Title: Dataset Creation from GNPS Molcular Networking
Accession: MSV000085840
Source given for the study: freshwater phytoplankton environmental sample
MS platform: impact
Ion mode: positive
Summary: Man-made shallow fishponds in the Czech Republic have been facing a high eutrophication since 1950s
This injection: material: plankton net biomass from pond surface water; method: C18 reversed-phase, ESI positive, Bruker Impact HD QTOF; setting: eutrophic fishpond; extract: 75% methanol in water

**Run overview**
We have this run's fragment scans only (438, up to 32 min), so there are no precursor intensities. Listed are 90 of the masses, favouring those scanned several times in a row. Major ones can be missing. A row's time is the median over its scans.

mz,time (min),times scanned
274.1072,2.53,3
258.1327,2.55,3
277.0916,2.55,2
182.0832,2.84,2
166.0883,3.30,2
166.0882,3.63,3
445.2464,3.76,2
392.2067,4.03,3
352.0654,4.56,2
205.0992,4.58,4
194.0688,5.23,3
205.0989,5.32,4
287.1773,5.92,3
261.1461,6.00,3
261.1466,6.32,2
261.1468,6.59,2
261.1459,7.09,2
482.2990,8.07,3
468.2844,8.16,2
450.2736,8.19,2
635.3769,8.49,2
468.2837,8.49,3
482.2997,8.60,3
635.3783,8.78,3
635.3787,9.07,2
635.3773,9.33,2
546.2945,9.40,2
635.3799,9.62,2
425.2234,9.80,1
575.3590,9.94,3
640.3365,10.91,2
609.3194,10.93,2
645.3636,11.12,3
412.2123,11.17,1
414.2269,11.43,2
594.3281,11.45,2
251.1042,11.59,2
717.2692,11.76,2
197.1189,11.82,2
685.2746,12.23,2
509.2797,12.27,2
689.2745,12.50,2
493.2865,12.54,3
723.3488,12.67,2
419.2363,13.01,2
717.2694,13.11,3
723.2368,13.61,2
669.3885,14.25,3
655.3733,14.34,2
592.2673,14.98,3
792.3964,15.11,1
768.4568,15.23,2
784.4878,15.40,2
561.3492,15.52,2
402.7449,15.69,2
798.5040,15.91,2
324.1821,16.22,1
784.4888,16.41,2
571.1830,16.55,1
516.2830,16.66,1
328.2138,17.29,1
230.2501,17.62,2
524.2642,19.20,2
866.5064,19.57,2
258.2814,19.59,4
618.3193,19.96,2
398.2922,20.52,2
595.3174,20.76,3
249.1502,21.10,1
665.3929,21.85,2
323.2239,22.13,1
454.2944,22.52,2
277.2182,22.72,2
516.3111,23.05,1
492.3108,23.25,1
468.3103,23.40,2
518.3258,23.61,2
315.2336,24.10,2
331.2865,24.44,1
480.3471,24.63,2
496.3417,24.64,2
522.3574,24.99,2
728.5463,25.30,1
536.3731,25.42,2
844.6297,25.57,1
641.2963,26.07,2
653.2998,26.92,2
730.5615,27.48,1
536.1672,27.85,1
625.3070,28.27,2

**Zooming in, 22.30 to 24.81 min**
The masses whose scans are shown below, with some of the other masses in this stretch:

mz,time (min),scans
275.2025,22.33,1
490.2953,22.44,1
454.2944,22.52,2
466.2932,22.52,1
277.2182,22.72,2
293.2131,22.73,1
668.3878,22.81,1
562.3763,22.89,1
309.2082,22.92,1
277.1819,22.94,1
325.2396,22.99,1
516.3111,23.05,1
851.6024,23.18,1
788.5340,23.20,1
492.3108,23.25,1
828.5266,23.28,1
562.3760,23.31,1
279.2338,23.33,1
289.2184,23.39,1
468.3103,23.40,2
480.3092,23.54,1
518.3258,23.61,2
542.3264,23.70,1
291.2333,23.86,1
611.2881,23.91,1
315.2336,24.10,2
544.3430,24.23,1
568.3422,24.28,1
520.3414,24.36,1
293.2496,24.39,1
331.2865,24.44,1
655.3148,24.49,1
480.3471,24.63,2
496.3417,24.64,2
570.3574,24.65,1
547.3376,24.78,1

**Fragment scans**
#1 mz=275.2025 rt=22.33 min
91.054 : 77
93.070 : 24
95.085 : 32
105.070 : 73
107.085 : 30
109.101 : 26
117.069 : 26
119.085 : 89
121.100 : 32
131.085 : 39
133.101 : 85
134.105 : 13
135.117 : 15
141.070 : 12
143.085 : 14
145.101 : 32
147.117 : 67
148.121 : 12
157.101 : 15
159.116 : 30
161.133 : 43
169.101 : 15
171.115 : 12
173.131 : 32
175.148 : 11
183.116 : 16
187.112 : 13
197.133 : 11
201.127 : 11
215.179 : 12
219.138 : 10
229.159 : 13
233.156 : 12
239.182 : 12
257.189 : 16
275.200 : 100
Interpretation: Composition C18H27O2+; not identified further. Class: Fatty Acyls.
Assigned peaks:
- 91.054 C7H7+
- 93.070 C7H9+
- 95.085 C7H11+
- 105.070 C8H9+
- 107.085 C8H11+
- 109.101 C8H13+
- 117.069 C9H9+
- 119.085 C9H11+
- 121.100 C9H13+
- 131.085 C10H11+
- 133.101 C10H13+
- 135.117 C10H15+
- 141.070 C11H9+
- 143.085 C11H11+
- 145.101 C11H13+
- 147.117 C11H15+
- 157.101 C12H13+
- 159.116 C12H15+
- 161.133 C12H17+
- 173.131 C13H17+
- 175.148 C13H19+
- 187.112 C13H15O+
- 197.133 C15H17+
- 201.127 C14H17O+
- 215.179 C16H23+
- 219.138 C14H19O2+
- 229.159 C16H21O+
- 257.189 C18H25O+
- 275.200 C18H27O2+ precursor

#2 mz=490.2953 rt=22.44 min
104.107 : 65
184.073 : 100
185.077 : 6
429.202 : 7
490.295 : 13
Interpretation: Lipid: LPC 16:3 (C24H44NO7P, [M+H]+).
Assigned peaks:
- 104.107 C5H14NO+
- 184.073 C5H15NO4P+
- 490.295 C24H45NO7P+ precursor

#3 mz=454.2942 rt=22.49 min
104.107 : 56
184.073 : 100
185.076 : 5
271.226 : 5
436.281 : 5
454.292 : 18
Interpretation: Lipid: LPC 13:0 (C21H44NO7P, [M+H]+).
Assigned peaks:
- 104.107 C5H14NO+
- 184.073 C5H15NO4P+
- 271.226 C16H31O3+
- 436.281 C21H43NO6P+
- 454.292 C21H45NO7P+ precursor

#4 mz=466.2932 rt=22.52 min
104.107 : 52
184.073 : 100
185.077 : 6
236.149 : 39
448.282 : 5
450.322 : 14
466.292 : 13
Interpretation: lysophosphatidylcholine; LPC 14:1; C22H44NO7P; [M+H]+.
Assigned peaks:
- 104.107 C5H14NO+
- 184.073 C5H15NO4P+
- 448.282 C22H43NO6P+
- 466.292 C22H45NO7P+ precursor

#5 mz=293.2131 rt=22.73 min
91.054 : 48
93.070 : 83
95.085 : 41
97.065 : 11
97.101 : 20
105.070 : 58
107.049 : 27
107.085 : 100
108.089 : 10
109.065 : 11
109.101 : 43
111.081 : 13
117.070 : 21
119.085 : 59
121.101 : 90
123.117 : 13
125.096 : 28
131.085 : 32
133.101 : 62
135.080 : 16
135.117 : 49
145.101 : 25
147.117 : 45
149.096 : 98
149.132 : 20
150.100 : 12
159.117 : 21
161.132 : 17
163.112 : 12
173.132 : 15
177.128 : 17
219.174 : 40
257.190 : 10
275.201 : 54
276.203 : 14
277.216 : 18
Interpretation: Tentatively the lipid FA 18:4;O (C18H28O3, [M+H]+).
Assigned peaks:
- 91.054 C7H7+
- 93.070 C7H9+
- 95.085 C7H11+
- 97.065 C6H9O+
- 97.101 C7H13+
- 105.070 C8H9+
- 107.049 C7H7O+
- 107.085 C8H11+
- 109.065 C7H9O+
- 109.101 C8H13+
- 111.081 C7H11O+
- 117.070 C9H9+
- 119.085 C9H11+
- 121.101 C9H13+
- 123.117 C9H15+
- 125.096 C8H13O+
- 131.085 C10H11+
- 133.101 C10H13+
- 135.080 C9H11O+
- 135.117 C10H15+
- 145.101 C11H13+
- 147.117 C11H15+
- 149.096 C10H13O+
- 149.132 C11H17+
- 159.117 C12H15+
- 161.132 C12H17+
- 163.112 C11H15O+
- 173.132 C13H17+
- 177.128 C12H17O+
- 219.174 C15H23O+
- 257.190 C18H25O+
- 275.201 C18H27O2+

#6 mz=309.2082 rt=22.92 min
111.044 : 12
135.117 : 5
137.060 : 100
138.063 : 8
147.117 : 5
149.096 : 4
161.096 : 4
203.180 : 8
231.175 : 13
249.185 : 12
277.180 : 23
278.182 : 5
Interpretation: Ion C18H29O4+, likely [M+H]+ of C18H28O4; structure open.
Assigned peaks:
- 111.044 C6H7O2+
- 135.117 C10H15+
- 137.060 C8H9O2+
- 147.117 C11H15+
- 149.096 C10H13O+
- 161.096 C11H13O+
- 203.180 C15H23+
- 231.175 C16H23O+
- 249.185 C16H25O2+
- 277.180 C17H25O3+

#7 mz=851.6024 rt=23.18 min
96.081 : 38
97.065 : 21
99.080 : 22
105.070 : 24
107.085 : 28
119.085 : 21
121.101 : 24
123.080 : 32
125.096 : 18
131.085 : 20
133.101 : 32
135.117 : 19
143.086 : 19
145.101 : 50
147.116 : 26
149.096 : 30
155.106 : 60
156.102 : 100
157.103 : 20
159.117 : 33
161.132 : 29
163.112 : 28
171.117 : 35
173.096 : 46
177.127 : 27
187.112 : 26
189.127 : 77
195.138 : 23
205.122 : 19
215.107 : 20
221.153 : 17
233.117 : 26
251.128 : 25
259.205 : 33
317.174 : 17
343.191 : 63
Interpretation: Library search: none. Formula: undetermined. Low-mass fragments fit 171.117 C13H15+, 161.132 C12H17+, 159.117 C12H15+, 147.116 C11H15+, 145.101 C11H13+, 143.086 C11H11+, 135.117 C10H15+, 133.101 C10H13+, 131.085 C10H11+, 121.101 C9H13+, 119.085 C9H11+, 107.085 C8H11+, 105.070 C8H9+, 96.081 C6H10N+.

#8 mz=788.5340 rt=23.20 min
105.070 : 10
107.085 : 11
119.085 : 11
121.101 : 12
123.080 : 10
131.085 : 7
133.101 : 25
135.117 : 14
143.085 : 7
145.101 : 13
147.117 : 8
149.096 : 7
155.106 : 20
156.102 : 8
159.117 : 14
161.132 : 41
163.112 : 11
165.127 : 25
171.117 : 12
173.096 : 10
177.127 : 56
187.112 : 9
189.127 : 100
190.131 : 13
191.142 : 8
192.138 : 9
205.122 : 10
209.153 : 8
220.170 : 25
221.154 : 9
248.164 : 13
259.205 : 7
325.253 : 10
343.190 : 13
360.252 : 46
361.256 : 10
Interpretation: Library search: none. Formula: undetermined. Low-mass fragments fit 171.117 C13H15+, 161.132 C12H17+, 159.117 C12H15+, 156.102 C8H14NO2+, 147.117 C11H15+, 145.101 C11H13+, 143.085 C11H11+, 135.117 C10H15+, 133.101 C10H13+, 131.085 C10H11+, 121.101 C9H13+, 119.085 C9H11+, 107.085 C8H11+, 105.070 C8H9+.

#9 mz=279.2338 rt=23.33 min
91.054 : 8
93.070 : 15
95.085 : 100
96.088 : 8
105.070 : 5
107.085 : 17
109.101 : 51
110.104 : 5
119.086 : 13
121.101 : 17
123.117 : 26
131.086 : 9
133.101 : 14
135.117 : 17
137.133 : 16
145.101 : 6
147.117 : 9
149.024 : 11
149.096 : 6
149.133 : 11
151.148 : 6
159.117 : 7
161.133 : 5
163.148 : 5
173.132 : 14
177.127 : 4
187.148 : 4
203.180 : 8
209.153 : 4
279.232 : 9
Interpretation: Tentatively the lipid FA 18:3 (C18H30O2, [M+H]+).
Assigned peaks:
- 91.054 C7H7+
- 93.070 C7H9+
- 95.085 C7H11+
- 105.070 C8H9+
- 107.085 C8H11+
- 109.101 C8H13+
- 119.086 C9H11+
- 121.101 C9H13+
- 123.117 C9H15+
- 131.086 C10H11+
- 133.101 C10H13+
- 135.117 C10H15+
- 137.133 C10H17+
- 145.101 C11H13+
- 147.117 C11H15+
- 149.096 C10H13O+
- 149.133 C11H17+
- 151.148 C11H19+
- 161.133 C12H17+
- 163.148 C12H19+
- 177.127 C12H17O+
- 203.180 C15H23+
- 209.153 C13H21O2+
- 279.232 C18H31O2+ precursor

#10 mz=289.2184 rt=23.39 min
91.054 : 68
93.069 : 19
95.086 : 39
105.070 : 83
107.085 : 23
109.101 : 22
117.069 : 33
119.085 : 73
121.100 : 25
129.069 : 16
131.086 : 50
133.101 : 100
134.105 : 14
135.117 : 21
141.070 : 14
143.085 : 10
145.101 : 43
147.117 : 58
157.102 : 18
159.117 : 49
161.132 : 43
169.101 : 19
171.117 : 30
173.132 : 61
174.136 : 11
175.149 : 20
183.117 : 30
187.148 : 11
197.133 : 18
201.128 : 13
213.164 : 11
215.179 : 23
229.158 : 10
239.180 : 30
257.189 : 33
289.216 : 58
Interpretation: Composition C19H29O2+; not identified further.
Assigned peaks:
- 91.054 C7H7+
- 93.069 C7H9+
- 95.086 C7H11+
- 105.070 C8H9+
- 107.085 C8H11+
- 109.101 C8H13+
- 117.069 C9H9+
- 119.085 C9H11+
- 121.100 C9H13+
- 129.069 C10H9+
- 131.086 C10H11+
- 133.101 C10H13+
- 135.117 C10H15+
- 141.070 C11H9+
- 143.085 C11H11+
- 145.101 C11H13+
- 147.117 C11H15+
- 157.102 C12H13+
- 159.117 C12H15+
- 161.132 C12H17+
- 171.117 C13H15+
- 173.132 C13H17+
- 175.149 C13H19+
- 187.148 C14H19+
- 201.128 C14H17O+
- 213.164 C16H21+
- 215.179 C16H23+
- 229.158 C16H21O+
- 239.180 C18H23+
- 257.189 C18H25O+
- 289.216 C19H29O2+ precursor

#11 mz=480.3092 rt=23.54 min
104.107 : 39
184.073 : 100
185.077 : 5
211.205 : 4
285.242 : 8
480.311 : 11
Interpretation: Level 3: LPC 15:1 | C23H46NO7P | [M+H]+.
Assigned peaks:
- 104.107 C5H14NO+
- 184.073 C5H15NO4P+
- 211.205 C14H27O+
- 285.242 C17H33O3+
- 480.311 C23H47NO7P+ precursor

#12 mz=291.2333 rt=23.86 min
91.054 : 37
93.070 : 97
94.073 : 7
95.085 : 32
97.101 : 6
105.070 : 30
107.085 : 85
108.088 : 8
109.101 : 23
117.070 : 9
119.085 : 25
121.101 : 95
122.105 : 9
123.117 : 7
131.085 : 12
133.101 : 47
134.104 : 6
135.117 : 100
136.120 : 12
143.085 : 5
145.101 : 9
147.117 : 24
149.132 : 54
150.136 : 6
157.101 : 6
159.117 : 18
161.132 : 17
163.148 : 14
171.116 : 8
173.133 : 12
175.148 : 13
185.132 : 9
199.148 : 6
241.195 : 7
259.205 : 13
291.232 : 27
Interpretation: Composition C19H31O2+; not identified further. Class: Fatty Acyls.
Assigned peaks:
- 91.054 C7H7+
- 93.070 C7H9+
- 95.085 C7H11+
- 97.101 C7H13+
- 105.070 C8H9+
- 107.085 C8H11+
- 109.101 C8H13+
- 117.070 C9H9+
- 119.085 C9H11+
- 121.101 C9H13+
- 123.117 C9H15+
- 131.085 C10H11+
- 133.101 C10H13+
- 135.117 C10H15+
- 143.085 C11H11+
- 145.101 C11H13+
- 147.117 C11H15+
- 149.132 C11H17+
- 157.101 C12H13+
- 159.117 C12H15+
- 161.132 C12H17+
- 163.148 C12H19+
- 173.133 C13H17+
- 175.148 C13H19+
- 241.195 C18H25+
- 259.205 C18H27O+
- 291.232 C19H31O2+ precursor

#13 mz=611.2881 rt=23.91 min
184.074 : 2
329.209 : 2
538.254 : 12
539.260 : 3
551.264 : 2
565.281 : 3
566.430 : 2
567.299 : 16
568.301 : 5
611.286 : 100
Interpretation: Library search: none. Formula: undetermined. Mass differences fit CH2O2 to 565.281, C2H4O2 to 551.264.

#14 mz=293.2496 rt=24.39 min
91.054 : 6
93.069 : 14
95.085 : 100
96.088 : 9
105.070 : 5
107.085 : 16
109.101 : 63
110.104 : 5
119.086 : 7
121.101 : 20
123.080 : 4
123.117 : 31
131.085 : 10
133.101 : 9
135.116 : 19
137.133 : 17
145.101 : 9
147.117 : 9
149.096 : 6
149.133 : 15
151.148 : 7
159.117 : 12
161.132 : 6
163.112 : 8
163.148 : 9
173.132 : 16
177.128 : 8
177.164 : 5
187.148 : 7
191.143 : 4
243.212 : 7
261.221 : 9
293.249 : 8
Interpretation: Ion C19H33O2+, likely [M+H]+ of C19H32O2; structure open. Class: Fatty Acyls.
Assigned peaks:
- 91.054 C7H7+
- 93.069 C7H9+
- 95.085 C7H11+
- 105.070 C8H9+
- 107.085 C8H11+
- 109.101 C8H13+
- 119.086 C9H11+
- 121.101 C9H13+
- 123.080 C8H11O+
- 123.117 C9H15+
- 131.085 C10H11+
- 133.101 C10H13+
- 135.116 C10H15+
- 137.133 C10H17+
- 145.101 C11H13+
- 147.117 C11H15+
- 149.096 C10H13O+
- 149.133 C11H17+
- 151.148 C11H19+
- 159.117 C12H15+
- 161.132 C12H17+
- 163.112 C11H15O+
- 163.148 C12H19+
- 177.128 C12H17O+
- 177.164 C13H21+
- 191.143 C13H19O+
- 261.221 C18H29O+
- 293.249 C19H33O2+ precursor

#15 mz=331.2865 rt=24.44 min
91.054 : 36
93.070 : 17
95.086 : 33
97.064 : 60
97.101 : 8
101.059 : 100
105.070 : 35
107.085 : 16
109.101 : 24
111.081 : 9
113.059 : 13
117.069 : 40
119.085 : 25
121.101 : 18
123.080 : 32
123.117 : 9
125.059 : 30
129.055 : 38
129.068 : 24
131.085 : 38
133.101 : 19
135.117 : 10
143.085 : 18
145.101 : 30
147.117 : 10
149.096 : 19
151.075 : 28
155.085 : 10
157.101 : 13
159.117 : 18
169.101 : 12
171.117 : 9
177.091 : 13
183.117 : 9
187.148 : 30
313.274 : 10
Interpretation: Formula only (level 4): ion C19H39O4+; adduct uncertain.
Assigned peaks:
- 91.054 C7H7+
- 93.070 C7H9+
- 95.086 C7H11+
- 97.064 C6H9O+
- 97.101 C7H13+
- 101.059 C5H9O2+
- 105.070 C8H9+
- 107.085 C8H11+
- 109.101 C8H13+
- 111.081 C7H11O+
- 113.059 C6H9O2+
- 117.069 C9H9+
- 119.085 C9H11+
- 121.101 C9H13+
- 123.080 C8H11O+
- 123.117 C9H15+
- 125.059 C7H9O2+
- 129.055 C6H9O3+
- 131.085 C10H11+
- 133.101 C10H13+
- 135.117 C10H15+
- 145.101 C11H13+
- 147.117 C11H15+
- 149.096 C10H13O+
- 159.117 C12H15+
- 313.274 C19H37O3+

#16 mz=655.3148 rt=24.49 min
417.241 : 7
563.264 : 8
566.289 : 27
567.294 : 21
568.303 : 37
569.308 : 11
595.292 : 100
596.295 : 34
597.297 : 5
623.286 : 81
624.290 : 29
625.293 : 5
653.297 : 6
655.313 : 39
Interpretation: Ion C37H43N4O7+, likely [M+H]+ of C37H42N4O7; structure open. Class: Tetrapyrroles and derivatives.
Assigned peaks:
- 417.241 C28H33O3+
- 563.264 C34H35N4O4+
- 567.294 C34H39N4O4+
- 595.292 C35H39N4O5+
- 623.286 C36H39N4O6+
- 655.313 C37H43N4O7+ precursor
Possible structures for C37H42N4O7 [M+H]+ (probability):
- C=Cc1c2[nH]c(c1C)C=C1NC(=C(C(=O)C(=O)OC)c3[nH]c(c(C)c3C(=O)OC)C=c3[nH]c(c(C)c3CC)=C2)C(CCC(=O)OC)C1C, p=0.19
- C=Cc1c(C)c2cc3[nH]c(cc4nc(c(CC(=O)OC)c5nc(cc1[nH]2)C(C)=C5C(=O)OC)C(CCC(=O)OC)C4C)c(C)c3CCO, p=0.14
- CCC1c2cc3[nH]c4c(c3C)C(=O)C(C(=O)OC)c4c3nc(cc4[nH]c(cc(n2)C1C)c(C(C)=O)c4C)C(C)C3CCC(=O)OCCO, p=0.03
- none of these, p=0.64

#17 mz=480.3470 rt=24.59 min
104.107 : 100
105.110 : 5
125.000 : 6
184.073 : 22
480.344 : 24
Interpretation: Composition C24H51NO6P+; not identified further. Class: Glycerophospholipids.
Assigned peaks:
- 104.107 C5H14NO+
- 125.000 C2H6O4P+
- 184.073 C5H15NO4P+
- 480.344 C24H51NO6P+ precursor

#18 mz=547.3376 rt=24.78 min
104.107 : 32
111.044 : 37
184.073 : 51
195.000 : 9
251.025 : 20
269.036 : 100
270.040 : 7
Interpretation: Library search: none. Ranked ion formulas (unconfirmed): C28H48N2NaO7+, score 0.11. Low-mass fragments fit 104.107 C5H14NO+. Commonly read as 104.107 (choline), though other structures fit.

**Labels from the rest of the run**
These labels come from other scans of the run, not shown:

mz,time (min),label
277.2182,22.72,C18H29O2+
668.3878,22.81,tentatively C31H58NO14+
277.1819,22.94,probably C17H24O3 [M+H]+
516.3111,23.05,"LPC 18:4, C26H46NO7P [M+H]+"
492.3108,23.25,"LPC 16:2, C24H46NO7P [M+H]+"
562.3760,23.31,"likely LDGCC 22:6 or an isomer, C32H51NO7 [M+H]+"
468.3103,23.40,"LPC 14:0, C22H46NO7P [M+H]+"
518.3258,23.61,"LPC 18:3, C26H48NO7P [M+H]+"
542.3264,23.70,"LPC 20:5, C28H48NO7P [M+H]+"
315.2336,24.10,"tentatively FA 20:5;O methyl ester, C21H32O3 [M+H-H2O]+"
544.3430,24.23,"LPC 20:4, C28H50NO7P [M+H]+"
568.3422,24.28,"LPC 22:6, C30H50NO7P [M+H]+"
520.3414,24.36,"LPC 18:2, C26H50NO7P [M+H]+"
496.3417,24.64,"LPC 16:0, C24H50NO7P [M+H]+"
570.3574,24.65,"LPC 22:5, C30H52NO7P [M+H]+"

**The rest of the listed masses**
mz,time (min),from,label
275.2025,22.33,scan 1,C18H27O2+
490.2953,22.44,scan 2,"LPC 16:3, C24H44NO7P [M+H]+"
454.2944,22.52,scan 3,"LPC 13:0, C21H44NO7P [M+H]+"
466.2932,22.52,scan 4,"LPC 14:1, C22H44NO7P [M+H]+"
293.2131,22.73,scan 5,"tentatively FA 18:4;O, C18H28O3 [M+H]+"
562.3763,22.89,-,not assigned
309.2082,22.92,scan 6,probably C18H28O4 [M+H]+
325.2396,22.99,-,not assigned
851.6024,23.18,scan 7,not assigned
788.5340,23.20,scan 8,not assigned
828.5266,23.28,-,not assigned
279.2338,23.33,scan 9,"tentatively FA 18:3, C18H30O2 [M+H]+"
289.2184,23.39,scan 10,C19H29O2+
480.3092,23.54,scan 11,"LPC 15:1, C23H46NO7P [M+H]+"
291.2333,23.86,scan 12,C19H31O2+
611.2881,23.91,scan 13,not assigned
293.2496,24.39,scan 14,probably C19H32O2 [M+H]+
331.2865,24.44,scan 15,C19H39O4+
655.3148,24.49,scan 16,probably C37H42N4O7 [M+H]+
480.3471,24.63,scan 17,C24H51NO6P+
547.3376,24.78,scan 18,not assigned